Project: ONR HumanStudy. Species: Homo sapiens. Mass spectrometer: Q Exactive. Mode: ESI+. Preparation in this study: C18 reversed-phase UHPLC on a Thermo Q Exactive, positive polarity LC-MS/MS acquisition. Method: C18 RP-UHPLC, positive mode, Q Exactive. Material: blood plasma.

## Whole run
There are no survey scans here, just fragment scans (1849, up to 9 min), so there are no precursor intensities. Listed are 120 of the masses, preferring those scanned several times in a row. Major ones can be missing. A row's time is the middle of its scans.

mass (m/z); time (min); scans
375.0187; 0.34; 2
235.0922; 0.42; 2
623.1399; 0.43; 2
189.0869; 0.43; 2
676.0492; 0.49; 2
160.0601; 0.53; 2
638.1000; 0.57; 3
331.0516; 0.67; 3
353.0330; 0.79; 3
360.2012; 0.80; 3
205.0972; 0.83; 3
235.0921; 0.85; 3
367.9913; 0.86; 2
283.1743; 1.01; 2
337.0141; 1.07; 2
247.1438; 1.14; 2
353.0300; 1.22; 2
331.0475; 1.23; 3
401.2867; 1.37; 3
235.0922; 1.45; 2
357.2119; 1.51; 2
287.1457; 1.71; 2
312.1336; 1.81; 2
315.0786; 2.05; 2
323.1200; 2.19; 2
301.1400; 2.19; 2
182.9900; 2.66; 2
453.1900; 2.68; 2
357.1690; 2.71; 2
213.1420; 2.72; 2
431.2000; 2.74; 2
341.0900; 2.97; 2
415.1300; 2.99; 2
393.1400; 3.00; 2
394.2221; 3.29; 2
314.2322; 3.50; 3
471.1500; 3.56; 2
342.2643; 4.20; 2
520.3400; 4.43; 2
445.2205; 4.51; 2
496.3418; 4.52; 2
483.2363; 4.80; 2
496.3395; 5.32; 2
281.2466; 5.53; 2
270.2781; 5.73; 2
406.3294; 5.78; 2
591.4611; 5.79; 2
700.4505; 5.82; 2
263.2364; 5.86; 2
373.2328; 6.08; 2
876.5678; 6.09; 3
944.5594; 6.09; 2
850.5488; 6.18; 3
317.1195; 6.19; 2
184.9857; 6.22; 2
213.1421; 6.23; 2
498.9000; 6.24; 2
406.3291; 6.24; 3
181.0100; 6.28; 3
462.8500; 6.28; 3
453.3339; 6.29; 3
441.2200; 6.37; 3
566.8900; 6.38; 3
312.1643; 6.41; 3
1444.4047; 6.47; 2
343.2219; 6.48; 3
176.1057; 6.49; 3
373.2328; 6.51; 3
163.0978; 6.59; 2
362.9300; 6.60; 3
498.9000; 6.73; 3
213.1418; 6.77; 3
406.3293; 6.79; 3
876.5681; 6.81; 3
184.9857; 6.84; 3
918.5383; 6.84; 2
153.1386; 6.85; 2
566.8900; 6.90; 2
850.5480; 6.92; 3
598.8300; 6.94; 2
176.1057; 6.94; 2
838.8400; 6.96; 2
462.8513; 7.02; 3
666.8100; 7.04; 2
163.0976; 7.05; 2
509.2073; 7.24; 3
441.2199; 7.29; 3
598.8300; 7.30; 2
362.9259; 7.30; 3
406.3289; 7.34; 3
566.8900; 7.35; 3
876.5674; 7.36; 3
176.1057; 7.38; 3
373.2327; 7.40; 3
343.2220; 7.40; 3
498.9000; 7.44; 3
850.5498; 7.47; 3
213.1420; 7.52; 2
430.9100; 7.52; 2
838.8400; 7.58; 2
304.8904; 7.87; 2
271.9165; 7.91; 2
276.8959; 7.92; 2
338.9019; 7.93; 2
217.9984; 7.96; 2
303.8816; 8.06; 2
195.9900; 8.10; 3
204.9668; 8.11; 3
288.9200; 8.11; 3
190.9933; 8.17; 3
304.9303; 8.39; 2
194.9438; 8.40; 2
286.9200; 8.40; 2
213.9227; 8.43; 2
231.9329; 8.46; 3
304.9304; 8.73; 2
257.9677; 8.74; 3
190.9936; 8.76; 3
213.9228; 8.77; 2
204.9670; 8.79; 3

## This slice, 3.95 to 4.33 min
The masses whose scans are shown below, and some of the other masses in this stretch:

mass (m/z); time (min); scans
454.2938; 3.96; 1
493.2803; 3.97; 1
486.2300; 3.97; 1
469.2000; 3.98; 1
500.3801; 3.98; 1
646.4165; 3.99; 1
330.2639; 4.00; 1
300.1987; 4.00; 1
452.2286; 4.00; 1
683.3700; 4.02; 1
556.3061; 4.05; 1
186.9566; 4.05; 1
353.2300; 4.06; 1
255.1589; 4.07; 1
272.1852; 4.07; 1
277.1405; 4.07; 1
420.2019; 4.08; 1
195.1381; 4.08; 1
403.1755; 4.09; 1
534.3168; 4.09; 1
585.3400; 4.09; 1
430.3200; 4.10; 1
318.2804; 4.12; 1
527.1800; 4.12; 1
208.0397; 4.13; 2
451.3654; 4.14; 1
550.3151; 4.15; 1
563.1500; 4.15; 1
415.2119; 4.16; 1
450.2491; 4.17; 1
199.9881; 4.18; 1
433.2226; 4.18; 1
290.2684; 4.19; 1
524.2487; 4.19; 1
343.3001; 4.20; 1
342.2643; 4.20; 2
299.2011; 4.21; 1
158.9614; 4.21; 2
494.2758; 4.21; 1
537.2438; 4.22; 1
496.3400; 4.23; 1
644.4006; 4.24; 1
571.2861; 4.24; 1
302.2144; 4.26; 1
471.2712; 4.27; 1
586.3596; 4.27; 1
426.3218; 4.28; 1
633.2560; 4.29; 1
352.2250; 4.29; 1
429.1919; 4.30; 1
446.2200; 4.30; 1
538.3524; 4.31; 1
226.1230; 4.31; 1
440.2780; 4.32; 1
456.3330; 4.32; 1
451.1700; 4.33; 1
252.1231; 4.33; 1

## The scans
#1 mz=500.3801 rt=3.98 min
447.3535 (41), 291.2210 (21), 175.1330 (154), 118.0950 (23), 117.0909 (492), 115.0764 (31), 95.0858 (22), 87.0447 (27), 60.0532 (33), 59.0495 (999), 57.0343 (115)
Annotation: [M+NH4]+ of C24H50O9, probably PPG (8), CC(O)COC(C)COC(C)COC(C)COC(C)COC(C)COC(C)COC(C)CO. Class: Organooxygen compounds.
Peak formulas, by exact mass: 57.0343: C3H5O+; 59.0495: C3H7O+; 117.0909: C6H13O2+; 175.1330: C9H19O3+
Structure candidates for C24H50O9 [M+NH4]+, most likely first: PPG (8), CC(O)COC(C)COC(C)COC(C)COC(C)COC(C)COC(C)COC(C)CO (0.72); CC(O)COC(C)COC(C)COC(C)COCC(C)OCC(C)OCC(C)OCC(C)O (0.06); not listed (0.22)

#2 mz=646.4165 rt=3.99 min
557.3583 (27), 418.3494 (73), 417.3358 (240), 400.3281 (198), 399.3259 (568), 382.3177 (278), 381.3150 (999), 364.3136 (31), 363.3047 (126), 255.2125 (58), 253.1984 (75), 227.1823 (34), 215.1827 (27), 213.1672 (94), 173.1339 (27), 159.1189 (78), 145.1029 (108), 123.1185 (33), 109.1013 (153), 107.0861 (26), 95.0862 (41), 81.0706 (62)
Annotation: The ion is C33H60NO11+. This scan alone may not settle the call.

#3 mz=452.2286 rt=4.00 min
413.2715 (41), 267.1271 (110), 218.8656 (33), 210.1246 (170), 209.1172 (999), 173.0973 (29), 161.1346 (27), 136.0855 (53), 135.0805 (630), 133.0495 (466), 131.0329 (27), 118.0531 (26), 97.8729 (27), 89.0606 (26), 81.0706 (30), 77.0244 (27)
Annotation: Best ion formula, uncertain: C23H34NO8+.
Peak formulas, by exact mass: 133.0495: C5H9O4+; 135.0805: C9H11O+; 209.1172: C12H17O3+

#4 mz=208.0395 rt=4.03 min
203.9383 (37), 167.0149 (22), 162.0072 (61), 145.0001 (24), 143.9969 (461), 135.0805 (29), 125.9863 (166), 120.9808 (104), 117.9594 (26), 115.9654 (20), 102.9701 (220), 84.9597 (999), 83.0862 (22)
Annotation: Reads as calcium adduct ion (CaC7H10N3O2+).

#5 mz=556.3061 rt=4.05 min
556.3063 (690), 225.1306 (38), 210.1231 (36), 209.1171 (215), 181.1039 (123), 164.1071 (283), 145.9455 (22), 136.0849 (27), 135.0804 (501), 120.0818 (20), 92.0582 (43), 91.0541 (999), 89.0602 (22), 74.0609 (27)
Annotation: The ion is C35H42NO5+. Class: Benzene and substituted derivatives.
Peak formulas, by exact mass: 91.0541: C7H7+; 135.0804: C9H11O+; 164.1071: C10H14NO+; 209.1171: C12H17O3+; 556.3063: C35H42NO5+ (precursor)

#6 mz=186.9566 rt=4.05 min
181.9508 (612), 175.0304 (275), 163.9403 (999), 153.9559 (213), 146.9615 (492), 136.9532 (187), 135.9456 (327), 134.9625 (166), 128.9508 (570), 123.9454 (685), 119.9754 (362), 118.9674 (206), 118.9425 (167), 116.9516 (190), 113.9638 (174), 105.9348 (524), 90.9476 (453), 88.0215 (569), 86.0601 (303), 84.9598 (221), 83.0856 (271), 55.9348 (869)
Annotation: Likely inorganic or metal-containing ion.

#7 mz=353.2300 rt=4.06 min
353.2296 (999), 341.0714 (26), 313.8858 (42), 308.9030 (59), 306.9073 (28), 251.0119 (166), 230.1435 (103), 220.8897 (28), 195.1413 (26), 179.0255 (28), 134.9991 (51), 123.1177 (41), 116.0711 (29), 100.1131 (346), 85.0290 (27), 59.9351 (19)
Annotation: Best ion formula, uncertain: C20H33O5+. This scan alone may not settle the call.

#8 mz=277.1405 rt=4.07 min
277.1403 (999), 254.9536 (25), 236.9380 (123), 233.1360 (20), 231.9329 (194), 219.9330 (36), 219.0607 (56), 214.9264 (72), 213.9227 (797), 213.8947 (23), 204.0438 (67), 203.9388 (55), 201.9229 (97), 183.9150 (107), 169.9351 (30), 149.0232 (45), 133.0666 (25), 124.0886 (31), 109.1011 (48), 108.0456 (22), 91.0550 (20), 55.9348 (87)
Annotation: Best ion formula, uncertain: C14H22NaO4+. Another ion of the same compound would help confirm this. Some main peaks are unassigned, so the spectrum may be mixed.

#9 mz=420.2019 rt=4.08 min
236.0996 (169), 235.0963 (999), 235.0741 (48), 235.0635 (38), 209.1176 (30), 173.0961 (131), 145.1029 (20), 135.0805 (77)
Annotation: Likely formula C22H26O7 ([M+NH4]+, ion C22H30NO7+).
Peak formulas, by exact mass: 135.0805: C9H11O+; 173.0961: C12H13O+; 235.0963: C13H15O4+ (C9H15NO3 lost)
Structure candidates for C22H26O7 [M+NH4]+, most likely first: CC(C)(c1ccc(OCC(O)CO)cc1)c1ccc(OCC2COC(=O)O2)cc1 (in silico) (0.21); not listed (0.79)

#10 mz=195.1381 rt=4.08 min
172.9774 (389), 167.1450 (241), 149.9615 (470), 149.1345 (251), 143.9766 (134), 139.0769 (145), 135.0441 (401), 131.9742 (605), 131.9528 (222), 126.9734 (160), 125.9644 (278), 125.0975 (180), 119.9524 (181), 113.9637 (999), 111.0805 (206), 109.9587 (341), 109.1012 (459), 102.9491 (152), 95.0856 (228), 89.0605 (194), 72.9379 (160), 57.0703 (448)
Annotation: Best ion formula, uncertain: C12H19O2+. This scan alone may not settle the call. Some main peaks are unassigned, so the spectrum may be mixed.

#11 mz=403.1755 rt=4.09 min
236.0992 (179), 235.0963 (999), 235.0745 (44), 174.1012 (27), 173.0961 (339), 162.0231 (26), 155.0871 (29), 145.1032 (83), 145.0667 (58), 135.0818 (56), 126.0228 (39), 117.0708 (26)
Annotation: Elutes with scan 9, and together they fit one molecule, C22H26O7, as [M+NH4]+ there and [M+H]+ here. That would make the ion C22H27O7+.
Peak formulas, by exact mass: 173.0961: C12H13O+; 235.0963: C13H15O4+ (C9H12O3 lost)

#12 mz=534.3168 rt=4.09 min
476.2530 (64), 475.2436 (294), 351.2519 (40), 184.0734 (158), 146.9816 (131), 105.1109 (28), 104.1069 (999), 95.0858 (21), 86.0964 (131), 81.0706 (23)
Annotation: A weak lead: LPC 16:0;O, C24H50NO8P, [M+Na]+.
Peak formulas, by exact mass: 86.0964: C5H12N+; 104.1069: C5H14NO+; 146.9816: C2H5NaO4P+; 475.2436: C21H41NaO8P+ (C3H9N lost)

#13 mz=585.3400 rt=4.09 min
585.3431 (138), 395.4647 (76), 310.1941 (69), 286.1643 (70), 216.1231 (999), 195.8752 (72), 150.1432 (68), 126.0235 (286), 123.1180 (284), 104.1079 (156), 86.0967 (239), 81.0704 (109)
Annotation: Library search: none. No formula scored well. Fragments with one fitting formula: 123.1180 C9H15+, 104.1079 C5H14NO+, 86.0967 C5H12N+, 81.0704 C6H9+. Commonly read as 104.1079 (choline), 86.0967 (leucine or isoleucine immonium), though other structures fit.

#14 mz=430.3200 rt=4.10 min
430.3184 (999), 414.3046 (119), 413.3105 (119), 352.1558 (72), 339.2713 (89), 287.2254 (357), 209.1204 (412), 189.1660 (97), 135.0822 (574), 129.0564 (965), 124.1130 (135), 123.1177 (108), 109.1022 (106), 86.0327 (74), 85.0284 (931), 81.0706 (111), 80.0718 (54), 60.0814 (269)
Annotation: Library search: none. No formula scored well. Fragments with one fitting formula: 124.1130 C8H14N+, 123.1177 C9H15+, 109.1022 C8H13+, 85.0284 C4H5O2+, 81.0706 C6H9+, 60.0814 C3H10N+. Commonly read as 85.0284 (the acylcarnitine marker), though other structures fit.

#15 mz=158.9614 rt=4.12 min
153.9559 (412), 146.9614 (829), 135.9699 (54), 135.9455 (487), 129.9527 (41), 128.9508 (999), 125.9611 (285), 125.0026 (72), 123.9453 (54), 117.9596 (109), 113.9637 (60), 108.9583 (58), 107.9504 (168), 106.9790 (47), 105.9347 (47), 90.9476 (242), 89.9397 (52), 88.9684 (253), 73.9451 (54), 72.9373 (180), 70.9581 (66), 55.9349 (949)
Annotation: Likely salt cluster ion.

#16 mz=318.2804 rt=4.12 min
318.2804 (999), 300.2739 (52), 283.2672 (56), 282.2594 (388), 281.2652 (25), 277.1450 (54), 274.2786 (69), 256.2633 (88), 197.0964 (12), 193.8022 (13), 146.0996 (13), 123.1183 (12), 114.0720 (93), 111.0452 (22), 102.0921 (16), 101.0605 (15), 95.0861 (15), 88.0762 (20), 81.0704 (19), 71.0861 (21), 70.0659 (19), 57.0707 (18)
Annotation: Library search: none. Candidate ion formulas, none certain: C18H37FNO2+, score 0.13. Neutral losses: 2 H2O to 282.2594. Fragments with one fitting formula: 111.0452 C6H7O2+, 88.0762 C4H10NO+, 81.0704 C6H9+, 71.0861 C5H11+.

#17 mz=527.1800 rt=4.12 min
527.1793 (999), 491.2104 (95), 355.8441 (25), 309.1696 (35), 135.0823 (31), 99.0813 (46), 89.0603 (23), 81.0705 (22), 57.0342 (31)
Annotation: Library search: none. No formula scored well. Fragments with one fitting formula: 99.0813 C6H11O+, 89.0603 C4H9O2+, 81.0705 C6H9+, 57.0342 C3H5O+. Commonly read as 89.0603 (polyethylene glycol unit), though other structures fit.

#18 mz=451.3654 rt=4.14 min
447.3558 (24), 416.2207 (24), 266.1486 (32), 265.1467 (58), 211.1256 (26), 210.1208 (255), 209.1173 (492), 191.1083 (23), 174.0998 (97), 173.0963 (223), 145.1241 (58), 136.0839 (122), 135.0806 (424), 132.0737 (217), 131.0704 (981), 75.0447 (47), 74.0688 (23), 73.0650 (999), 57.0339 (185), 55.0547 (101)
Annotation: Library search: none. Candidate ion formulas, none certain: C24H51O7+, score 0.13. Fragments with one fitting formula: 57.0339 C3H5O+, 55.0547 C4H7+.

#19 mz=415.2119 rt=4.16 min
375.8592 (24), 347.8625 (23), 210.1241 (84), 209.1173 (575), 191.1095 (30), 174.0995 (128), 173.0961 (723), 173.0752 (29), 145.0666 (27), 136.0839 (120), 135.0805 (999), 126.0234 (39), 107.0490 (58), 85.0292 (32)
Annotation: Likely formula C24H30O6 ([M+H]+, ion C24H31O6+).
Peak formulas, by exact mass: 107.0490: C7H7O+; 135.0805: C9H11O+; 173.0961: C12H13O+; 209.1173: C12H17O3+
Structure candidates for C24H30O6 [M+H]+, most likely first: C#CCOCC(O)COc1ccc(C(C)(C)c2ccc(OCC(O)CO)cc2)cc1 (0.44); not listed (0.56)

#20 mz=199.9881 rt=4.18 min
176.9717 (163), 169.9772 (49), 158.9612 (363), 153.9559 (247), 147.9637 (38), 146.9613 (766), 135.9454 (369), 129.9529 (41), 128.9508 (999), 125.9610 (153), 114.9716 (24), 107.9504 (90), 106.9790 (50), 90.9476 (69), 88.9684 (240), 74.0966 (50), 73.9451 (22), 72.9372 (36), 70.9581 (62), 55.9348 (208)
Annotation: Likely inorganic or metal-containing ion.

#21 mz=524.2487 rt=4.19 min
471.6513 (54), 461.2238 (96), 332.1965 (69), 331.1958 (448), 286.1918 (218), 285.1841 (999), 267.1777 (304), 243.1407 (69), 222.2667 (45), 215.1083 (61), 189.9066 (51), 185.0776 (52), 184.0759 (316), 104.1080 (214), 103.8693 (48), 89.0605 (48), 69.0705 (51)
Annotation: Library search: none. No formula scored well. Fragments with one fitting formula: 104.1080 C5H14NO+, 69.0705 C5H9+. Commonly read as 104.1080 (choline), though other structures fit.

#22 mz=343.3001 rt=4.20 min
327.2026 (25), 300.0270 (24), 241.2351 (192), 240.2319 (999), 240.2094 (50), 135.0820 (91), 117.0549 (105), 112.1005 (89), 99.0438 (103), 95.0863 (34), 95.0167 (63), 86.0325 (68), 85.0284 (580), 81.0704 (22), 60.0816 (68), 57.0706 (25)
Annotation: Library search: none. No formula scored well. Fragments with one fitting formula: 117.0549 C5H9O3+, 85.0284 C4H5O2+, 60.0816 C3H10N+. Commonly read as 85.0284 (the acylcarnitine marker), though other structures fit.

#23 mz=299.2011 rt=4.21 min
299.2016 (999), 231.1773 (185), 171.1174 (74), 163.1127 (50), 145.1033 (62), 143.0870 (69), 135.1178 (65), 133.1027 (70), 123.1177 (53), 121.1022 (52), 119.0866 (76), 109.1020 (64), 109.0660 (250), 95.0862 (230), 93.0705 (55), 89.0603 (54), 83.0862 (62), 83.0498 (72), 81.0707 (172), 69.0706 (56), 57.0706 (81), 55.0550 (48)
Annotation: [M+H]+ of C20H26O2; best candidate, uncertain: Norethindrone, C#CC1(O)CCC2C3CCC4=CC(=O)CCC4C3CCC21C.
Peak formulas, by exact mass: 55.0550: C4H7+; 57.0706: C4H9+; 69.0706: C5H9+; 81.0707: C6H9+; 83.0498: C5H7O+; 83.0862: C6H11+; 93.0705: C7H9+; 95.0862: C7H11+; 109.0660: C7H9O+ (C13H18O lost); 109.1020: C8H13+ (C12H14O2 lost); 119.0866: C9H11+ (C11H16O2 lost); 121.1022: C9H13+ (C11H14O2 lost); 123.1177: C9H15+ (C11H12O2 lost); 135.1178: C10H15+ (C10H12O2 lost); 163.1127: C11H15O+ (C9H12O lost); 171.1174: C13H15+ (C7H12O2 lost); 299.2016: C20H27O2+ (precursor)
Structure candidates for C20H26O2 [M+H]+, most likely first: Norethindrone, C#CC1(O)CCC2C3CCC4=CC(=O)CCC4C3CCC21C (0.69); C#CC1(O)CCC2CC3C(CCC4=CC(=O)CCC43)CC21C (0.11); CC=C1C(=O)CC2C3CCC4=CC(=O)CCC4C3CCC12C (0.08); C#CC1(O)CC2C3CCC4=CC(=O)CCC4C3CCC2(C)C1 (0.04); not listed (0.08)

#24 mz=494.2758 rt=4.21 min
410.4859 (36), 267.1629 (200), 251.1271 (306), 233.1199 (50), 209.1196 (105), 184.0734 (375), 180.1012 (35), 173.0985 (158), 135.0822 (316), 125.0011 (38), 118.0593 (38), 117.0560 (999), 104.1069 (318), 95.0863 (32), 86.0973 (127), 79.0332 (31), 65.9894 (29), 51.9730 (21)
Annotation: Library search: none. No formula scored well. Fragments with one fitting formula: 104.1069 C5H14NO+, 86.0973 C5H12N+. Commonly read as 104.1069 (choline), though other structures fit.

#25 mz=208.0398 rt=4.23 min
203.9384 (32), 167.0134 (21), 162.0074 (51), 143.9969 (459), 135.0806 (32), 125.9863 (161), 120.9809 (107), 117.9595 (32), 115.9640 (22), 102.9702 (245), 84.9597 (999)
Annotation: Reads as calcium adduct ion (CaC7H10N3O2+).

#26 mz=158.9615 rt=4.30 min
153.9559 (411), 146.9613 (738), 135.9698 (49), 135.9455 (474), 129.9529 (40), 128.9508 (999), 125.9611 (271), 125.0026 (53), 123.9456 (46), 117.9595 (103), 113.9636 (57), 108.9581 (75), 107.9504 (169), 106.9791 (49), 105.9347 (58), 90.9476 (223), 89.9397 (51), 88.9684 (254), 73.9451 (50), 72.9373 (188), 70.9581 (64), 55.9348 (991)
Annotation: Likely salt cluster ion.

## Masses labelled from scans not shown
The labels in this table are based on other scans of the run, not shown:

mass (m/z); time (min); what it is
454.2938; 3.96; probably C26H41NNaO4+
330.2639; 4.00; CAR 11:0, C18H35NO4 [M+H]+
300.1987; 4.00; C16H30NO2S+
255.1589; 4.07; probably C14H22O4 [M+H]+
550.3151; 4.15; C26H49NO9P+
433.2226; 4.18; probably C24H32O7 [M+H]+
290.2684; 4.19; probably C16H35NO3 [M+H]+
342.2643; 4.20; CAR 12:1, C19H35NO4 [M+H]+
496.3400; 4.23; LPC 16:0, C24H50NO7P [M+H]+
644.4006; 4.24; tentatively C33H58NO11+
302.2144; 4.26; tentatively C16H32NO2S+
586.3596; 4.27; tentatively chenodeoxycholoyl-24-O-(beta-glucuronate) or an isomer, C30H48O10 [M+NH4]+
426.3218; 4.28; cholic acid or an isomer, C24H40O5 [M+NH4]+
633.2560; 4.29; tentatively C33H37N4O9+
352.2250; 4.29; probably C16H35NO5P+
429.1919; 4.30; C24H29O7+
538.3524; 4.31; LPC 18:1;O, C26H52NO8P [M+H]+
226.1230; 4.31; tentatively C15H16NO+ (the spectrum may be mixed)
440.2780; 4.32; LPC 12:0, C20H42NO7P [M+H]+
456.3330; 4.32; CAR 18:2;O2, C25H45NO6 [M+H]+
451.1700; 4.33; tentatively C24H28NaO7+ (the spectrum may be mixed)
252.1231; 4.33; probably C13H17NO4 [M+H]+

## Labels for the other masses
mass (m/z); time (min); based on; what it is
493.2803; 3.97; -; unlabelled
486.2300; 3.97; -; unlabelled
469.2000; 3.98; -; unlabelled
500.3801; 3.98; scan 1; likely PPG (8), C24H50O9 [M+NH4]+, usually a lab contaminant
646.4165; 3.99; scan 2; probably C33H60NO11+
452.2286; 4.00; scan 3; tentatively C23H34NO8+
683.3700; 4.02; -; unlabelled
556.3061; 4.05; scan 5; C35H42NO5+
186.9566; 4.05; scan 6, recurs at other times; probably an inorganic or metal-containing ion (perhaps background, or a peak's tail)
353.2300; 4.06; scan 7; tentatively C20H33O5+
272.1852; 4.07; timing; probably [M+NH4]+ of the molecule that gives 255.1589 (C14H22O4)
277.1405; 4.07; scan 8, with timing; probably [M+Na]+ of the molecule that gives 255.1589 (C14H22O4)
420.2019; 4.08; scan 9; probably C22H26O7 [M+NH4]+
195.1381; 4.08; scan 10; tentatively C12H19O2+ (the spectrum may be mixed)
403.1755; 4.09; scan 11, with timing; probably [M+H]+ of the molecule that gives 420.2019 (C22H26O7)
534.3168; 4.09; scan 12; tentatively LPC 16:0;O, C24H50NO8P [M+Na]+
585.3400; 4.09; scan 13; unlabelled
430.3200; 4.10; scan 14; unlabelled
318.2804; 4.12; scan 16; unlabelled
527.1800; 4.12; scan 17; unlabelled
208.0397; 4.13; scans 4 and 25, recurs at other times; probably a calcium adduct ion (perhaps background, or a peak's tail)
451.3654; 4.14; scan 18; unlabelled
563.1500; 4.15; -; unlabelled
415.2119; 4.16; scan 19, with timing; probably [M+H-H2O]+ of the molecule that gives 433.2226 (C24H32O7)
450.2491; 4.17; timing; probably [M+NH4]+ of the molecule that gives 433.2226 (C24H32O7)
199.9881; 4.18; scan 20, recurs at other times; probably an inorganic or metal-containing ion (perhaps background, or a peak's tail)
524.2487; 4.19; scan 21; unlabelled
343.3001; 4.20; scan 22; unlabelled
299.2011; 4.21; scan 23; tentatively Norethindrone, C20H26O2 [M+H]+
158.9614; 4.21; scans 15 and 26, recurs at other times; probably a salt cluster ion (perhaps background, or a peak's tail)
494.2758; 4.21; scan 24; unlabelled
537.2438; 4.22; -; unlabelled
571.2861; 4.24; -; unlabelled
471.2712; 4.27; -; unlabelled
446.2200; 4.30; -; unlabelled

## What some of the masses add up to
- At 4.07 min, 3 masses probably come from one molecule, C14H22O4: 255.1589 [M+H]+, 277.1405 [M+Na]+ and 272.1852 [M+NH4]+.
- At 4.08 min, 2 masses probably come from one molecule, C22H26O7: 420.2019 [M+NH4]+ and 403.1755 [M+H]+.
- At 4.18 min, 3 masses probably come from one molecule, C24H32O7: 433.2226 [M+H]+, 450.2491 [M+NH4]+ and 415.2119 [M+H-H2O]+.